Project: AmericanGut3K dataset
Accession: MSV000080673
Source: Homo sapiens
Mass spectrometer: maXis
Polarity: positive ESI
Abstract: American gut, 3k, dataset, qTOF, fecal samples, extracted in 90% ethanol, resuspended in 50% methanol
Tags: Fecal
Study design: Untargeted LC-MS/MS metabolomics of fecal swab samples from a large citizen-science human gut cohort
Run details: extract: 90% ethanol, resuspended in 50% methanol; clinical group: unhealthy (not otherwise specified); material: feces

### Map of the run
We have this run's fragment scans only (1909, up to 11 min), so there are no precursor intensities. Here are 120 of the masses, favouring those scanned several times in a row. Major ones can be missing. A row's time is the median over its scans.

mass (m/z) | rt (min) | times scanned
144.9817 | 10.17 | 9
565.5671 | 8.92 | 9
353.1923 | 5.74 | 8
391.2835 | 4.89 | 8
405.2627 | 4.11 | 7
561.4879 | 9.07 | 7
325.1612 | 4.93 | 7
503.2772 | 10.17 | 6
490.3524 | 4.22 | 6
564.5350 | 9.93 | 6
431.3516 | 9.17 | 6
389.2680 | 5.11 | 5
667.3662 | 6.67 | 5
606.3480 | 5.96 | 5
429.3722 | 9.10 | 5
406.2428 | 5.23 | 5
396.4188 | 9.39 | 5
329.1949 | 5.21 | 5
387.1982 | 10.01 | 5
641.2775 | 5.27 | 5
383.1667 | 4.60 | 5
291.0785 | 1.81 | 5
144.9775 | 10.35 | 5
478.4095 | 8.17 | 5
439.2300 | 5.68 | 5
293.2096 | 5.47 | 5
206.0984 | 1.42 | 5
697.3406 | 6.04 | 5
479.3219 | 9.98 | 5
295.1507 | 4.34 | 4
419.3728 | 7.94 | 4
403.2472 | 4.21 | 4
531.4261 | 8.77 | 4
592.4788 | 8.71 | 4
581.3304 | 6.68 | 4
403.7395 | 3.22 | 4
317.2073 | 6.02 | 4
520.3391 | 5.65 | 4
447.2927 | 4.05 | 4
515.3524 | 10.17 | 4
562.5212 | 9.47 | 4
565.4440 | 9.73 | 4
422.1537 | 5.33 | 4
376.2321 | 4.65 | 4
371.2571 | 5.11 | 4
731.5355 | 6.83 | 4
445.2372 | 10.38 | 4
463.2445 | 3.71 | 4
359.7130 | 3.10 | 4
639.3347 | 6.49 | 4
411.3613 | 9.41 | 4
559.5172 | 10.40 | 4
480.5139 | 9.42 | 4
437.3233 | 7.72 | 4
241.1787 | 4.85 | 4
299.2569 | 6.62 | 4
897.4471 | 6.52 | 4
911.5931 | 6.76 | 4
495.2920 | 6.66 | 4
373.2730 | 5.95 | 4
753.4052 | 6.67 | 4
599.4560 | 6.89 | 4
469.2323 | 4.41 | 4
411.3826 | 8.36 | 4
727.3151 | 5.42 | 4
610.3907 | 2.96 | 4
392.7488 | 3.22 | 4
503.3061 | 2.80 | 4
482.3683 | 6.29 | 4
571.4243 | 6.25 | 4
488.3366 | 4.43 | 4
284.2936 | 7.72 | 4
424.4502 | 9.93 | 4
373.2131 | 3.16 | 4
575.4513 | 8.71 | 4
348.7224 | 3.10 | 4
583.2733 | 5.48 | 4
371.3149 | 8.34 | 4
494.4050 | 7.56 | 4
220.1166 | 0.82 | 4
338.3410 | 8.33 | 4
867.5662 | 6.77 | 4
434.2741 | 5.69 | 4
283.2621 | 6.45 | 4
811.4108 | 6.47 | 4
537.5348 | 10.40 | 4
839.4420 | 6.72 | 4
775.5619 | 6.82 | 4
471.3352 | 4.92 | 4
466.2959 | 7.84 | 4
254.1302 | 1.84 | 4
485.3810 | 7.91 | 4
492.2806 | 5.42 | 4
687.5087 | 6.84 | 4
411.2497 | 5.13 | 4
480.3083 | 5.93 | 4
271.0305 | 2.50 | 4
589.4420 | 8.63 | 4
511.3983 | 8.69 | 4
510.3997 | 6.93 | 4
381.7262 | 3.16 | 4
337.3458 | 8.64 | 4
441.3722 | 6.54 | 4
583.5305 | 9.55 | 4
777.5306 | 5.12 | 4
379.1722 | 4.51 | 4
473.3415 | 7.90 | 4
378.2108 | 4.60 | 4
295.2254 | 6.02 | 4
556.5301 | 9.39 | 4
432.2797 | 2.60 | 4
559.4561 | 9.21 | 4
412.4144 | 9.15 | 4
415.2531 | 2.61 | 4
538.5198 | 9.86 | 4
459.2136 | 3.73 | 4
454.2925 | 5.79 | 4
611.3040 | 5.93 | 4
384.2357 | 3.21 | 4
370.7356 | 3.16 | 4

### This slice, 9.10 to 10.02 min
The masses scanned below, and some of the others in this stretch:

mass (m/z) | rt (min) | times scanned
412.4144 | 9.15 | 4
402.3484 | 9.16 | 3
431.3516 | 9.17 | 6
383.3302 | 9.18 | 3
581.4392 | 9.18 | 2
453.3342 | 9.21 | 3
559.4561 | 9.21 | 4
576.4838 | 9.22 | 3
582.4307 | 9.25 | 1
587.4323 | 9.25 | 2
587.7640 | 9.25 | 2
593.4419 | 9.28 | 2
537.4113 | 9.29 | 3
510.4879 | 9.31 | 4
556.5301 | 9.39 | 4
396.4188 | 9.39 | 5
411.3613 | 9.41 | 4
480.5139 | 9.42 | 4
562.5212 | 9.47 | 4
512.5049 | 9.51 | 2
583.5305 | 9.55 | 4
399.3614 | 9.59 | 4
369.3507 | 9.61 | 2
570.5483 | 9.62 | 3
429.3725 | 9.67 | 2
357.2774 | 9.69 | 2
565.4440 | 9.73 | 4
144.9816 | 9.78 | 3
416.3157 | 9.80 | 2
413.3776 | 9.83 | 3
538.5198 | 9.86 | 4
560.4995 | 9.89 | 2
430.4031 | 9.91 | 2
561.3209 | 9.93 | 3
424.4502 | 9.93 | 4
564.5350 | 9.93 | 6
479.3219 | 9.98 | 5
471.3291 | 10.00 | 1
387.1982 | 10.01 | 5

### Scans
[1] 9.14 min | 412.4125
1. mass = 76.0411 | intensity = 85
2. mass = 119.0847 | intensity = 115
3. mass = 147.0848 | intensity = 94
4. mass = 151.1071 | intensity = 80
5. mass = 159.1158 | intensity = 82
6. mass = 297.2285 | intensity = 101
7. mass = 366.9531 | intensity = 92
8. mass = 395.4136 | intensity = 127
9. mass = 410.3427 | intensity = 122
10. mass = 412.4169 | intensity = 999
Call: Best ion formula, uncertain: C26H54NO2+. This scan alone may not settle the call.

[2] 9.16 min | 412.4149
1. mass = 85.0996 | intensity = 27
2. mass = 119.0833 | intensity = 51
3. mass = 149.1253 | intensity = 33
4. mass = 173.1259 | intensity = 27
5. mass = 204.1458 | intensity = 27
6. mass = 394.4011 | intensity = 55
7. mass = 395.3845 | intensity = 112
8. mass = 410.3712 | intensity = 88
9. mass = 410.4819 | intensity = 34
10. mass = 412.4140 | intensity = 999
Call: Best ion formula, uncertain: C26H54NO2+.

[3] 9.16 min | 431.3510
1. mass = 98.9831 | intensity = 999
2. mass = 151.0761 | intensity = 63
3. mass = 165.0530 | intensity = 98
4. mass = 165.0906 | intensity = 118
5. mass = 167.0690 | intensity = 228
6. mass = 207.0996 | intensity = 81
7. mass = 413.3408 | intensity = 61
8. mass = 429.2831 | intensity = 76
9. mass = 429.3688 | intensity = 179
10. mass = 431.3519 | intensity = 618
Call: Best ion formula, uncertain: C28H47O3+. This scan alone may not settle the call. Much of the strong signal is not assigned to this ion.

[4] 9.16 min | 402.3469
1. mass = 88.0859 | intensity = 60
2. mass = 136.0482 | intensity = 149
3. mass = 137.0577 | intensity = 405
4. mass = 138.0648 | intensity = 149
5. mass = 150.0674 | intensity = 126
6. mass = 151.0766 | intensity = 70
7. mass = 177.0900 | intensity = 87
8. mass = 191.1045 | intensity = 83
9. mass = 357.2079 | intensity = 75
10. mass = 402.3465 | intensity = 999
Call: Fragments with one fitting formula: 88.0859 C3H10N3+.

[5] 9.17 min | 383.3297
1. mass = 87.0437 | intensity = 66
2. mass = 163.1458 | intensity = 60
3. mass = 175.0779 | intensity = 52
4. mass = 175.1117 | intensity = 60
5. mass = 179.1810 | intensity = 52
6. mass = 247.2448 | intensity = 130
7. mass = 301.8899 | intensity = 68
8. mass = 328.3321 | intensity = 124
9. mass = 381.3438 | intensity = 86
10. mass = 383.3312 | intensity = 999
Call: Best ion formula, uncertain: C27H43O+. This scan alone may not settle the call.

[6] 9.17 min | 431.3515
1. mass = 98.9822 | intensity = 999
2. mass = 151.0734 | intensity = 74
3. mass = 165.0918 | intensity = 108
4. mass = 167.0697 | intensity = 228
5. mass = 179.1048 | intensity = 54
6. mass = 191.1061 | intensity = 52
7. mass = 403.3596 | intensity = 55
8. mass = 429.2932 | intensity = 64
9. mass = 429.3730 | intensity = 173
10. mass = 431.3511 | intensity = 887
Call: Best ion formula, uncertain: C28H47O3+. This scan alone may not settle the call.

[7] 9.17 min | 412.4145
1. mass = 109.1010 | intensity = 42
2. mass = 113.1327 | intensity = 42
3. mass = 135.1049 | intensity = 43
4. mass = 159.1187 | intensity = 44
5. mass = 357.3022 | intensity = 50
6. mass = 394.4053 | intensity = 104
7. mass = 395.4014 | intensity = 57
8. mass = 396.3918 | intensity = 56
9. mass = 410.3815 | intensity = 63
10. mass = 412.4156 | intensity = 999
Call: Best ion formula, uncertain: C26H54NO2+.

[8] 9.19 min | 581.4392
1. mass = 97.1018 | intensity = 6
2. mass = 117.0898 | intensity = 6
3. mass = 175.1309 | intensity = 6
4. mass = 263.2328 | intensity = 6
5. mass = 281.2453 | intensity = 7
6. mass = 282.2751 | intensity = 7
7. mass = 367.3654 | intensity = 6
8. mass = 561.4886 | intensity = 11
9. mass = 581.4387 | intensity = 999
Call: Best ion formula, uncertain: C32H62NaO7+. This scan alone may not settle the call.
Annotated peaks: 581.4387 C32H62NaO7+ (precursor) | 175.1309 C9H19O3+ | 117.0898 C6H13O2+ | 97.1018 C7H13+
Structure candidates for C32H62O7 [M+Na]+, most likely first: 26% CCCCCCCCCCCC(=O)OCCOCCOCCOCCOC(=O)CCCCCCCCCCC | 74% none of these

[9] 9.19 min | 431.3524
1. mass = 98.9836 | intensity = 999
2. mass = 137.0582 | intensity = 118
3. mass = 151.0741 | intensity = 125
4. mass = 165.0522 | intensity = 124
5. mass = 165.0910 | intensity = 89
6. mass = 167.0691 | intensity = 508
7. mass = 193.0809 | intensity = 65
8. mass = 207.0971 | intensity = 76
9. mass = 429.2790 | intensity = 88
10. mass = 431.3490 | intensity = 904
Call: Best ion formula, uncertain: C28H47O3+. This scan alone may not settle the call.

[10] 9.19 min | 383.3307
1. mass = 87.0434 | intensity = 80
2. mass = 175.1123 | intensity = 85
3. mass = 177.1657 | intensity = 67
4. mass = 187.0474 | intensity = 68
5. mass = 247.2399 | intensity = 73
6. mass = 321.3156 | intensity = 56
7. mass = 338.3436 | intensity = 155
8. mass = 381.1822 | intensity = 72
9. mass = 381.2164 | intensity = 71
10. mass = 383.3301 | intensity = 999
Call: Composition C27H43O+; not identified further. This scan alone may not settle the call.

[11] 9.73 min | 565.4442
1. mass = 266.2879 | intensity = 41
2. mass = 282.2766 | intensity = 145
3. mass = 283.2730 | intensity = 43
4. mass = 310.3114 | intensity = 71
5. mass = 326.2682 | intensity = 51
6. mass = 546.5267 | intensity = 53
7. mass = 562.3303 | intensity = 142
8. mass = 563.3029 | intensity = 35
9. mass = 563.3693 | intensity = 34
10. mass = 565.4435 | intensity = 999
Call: Best ion formula, uncertain: C32H62NaO6+. Another ion of the same compound would help confirm this.

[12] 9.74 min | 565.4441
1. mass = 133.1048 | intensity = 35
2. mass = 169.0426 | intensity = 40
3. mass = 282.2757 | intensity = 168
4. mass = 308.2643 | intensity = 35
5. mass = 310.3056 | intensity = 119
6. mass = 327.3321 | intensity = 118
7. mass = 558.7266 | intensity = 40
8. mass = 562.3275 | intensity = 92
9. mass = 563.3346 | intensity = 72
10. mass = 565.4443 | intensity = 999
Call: Best ion formula, uncertain: C32H62NaO6+. Another ion of the same compound would help confirm this.

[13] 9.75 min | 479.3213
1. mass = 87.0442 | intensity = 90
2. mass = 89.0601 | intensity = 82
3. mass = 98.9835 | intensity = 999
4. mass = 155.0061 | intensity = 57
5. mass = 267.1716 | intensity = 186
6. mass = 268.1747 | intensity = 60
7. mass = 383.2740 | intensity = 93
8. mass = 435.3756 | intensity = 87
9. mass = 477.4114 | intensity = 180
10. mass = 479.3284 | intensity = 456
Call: Best ion formula, uncertain: C28H47O4S+. This scan alone may not settle the call. Much of the strong signal is not assigned to this ion.

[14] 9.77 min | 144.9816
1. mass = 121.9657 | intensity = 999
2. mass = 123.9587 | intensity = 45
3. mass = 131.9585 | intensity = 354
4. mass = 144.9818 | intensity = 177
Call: Likely inorganic or metal-containing ion.

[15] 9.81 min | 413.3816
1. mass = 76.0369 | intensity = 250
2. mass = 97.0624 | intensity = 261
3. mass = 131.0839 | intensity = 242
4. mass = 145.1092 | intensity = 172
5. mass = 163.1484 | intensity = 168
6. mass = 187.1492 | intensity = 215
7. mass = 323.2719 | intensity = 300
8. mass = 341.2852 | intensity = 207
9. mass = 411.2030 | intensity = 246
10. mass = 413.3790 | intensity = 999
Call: Fragments with one fitting formula: 163.1484 C12H19+.

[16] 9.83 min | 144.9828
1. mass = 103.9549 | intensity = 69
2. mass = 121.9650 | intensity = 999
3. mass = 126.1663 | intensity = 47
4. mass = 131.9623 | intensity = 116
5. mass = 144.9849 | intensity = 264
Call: Reads as chromium adduct ion (CrC2H7NO3+).

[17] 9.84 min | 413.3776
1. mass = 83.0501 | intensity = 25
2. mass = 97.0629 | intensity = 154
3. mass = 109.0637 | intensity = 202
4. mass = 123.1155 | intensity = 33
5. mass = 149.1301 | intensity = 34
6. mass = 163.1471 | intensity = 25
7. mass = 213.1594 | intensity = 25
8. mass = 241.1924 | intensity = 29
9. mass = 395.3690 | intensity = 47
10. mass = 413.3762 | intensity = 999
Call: Best ion formula, uncertain: C29H49O+. Likely class: Steroids and steroid derivatives.
Annotated peaks: 413.3762 C29H49O+ (precursor) | 241.1924 C18H25+ | 163.1471 C12H19+ | 149.1301 C11H17+ | 123.1155 C9H15+ | 109.0637 C7H9O+ | 97.0629 C6H9O+ | 83.0501 C5H7O+
Structure candidates for C29H48O [M+H]+, most likely first: 7% CC(C)CCCC(C)C1CCC2C3C(CCC12C)C1(C)CCC(=O)C=C1CC3(C)C | 6% CCC1CC2=CC(=O)CCC2(C)C2CCC3(C)C(C(C)CCCC(C)C)CCC3C12 | 87% none of these

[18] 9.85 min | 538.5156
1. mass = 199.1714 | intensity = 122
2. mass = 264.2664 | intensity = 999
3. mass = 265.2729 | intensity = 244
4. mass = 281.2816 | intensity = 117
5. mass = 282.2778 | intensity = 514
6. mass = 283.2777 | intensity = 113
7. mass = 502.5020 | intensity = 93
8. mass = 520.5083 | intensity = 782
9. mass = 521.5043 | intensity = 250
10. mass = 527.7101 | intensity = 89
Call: The fragments point to ceramide: Cer 18:1;O2/16:0, C34H67NO3, [M+H]+.
Annotated peaks: 520.5083 C34H66NO2+ | 282.2778 C18H36NO+ | 281.2816 C19H37O+ | 264.2664 C18H34N+

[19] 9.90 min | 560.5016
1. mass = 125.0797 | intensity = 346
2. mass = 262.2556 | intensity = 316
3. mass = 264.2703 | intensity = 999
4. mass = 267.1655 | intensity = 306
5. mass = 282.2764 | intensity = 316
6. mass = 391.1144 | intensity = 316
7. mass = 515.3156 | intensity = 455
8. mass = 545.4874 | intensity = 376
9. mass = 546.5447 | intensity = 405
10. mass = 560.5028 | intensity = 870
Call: Comes out with scan 18, and together they fit one molecule, C34H67NO3, as [M+H]+ there and [M+Na]+ here. From this scan alone: Best ion formula, uncertain: C36H66NO3+. This scan alone may not settle the call.

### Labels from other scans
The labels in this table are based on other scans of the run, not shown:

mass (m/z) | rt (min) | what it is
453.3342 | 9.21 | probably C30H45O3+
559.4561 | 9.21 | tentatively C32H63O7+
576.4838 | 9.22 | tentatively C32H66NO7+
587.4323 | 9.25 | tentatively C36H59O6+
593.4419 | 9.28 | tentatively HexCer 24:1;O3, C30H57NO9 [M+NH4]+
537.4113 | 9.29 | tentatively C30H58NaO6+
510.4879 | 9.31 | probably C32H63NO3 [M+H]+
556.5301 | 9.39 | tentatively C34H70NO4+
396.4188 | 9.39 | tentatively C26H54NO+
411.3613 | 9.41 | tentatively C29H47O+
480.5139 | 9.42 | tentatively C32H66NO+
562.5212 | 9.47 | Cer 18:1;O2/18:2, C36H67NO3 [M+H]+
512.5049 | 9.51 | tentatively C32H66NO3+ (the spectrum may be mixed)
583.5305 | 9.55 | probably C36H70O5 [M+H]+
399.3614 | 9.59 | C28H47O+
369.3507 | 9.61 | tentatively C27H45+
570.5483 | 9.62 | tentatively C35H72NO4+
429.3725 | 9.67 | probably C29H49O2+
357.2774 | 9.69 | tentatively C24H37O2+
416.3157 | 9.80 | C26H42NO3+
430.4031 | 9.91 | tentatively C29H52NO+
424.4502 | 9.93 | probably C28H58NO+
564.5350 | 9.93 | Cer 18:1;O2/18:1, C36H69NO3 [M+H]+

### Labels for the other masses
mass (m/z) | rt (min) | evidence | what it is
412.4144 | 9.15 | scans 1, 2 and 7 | tentatively C26H54NO2+
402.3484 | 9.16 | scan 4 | unknown
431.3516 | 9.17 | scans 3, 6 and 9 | tentatively C28H47O3+ (the spectrum may be mixed)
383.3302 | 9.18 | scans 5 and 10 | tentatively C27H43O+
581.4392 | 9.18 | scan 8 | tentatively C32H62NaO7+
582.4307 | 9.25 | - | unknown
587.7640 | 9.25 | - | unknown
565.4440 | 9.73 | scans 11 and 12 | tentatively C32H62NaO6+
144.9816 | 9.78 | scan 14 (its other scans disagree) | probably an inorganic or metal-containing ion
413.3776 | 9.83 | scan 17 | tentatively C29H49O+
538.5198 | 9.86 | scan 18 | Cer 18:1;O2/16:0, C34H67NO3 [M+H]+
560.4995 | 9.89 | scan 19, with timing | tentatively C36H66NO3+, though it may just be [M+Na]+ of the molecule that gives 538.5198 (Cer 18:1;O2/16:0)
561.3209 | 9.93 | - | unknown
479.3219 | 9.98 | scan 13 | tentatively C28H47O4S+ (the spectrum may be mixed)
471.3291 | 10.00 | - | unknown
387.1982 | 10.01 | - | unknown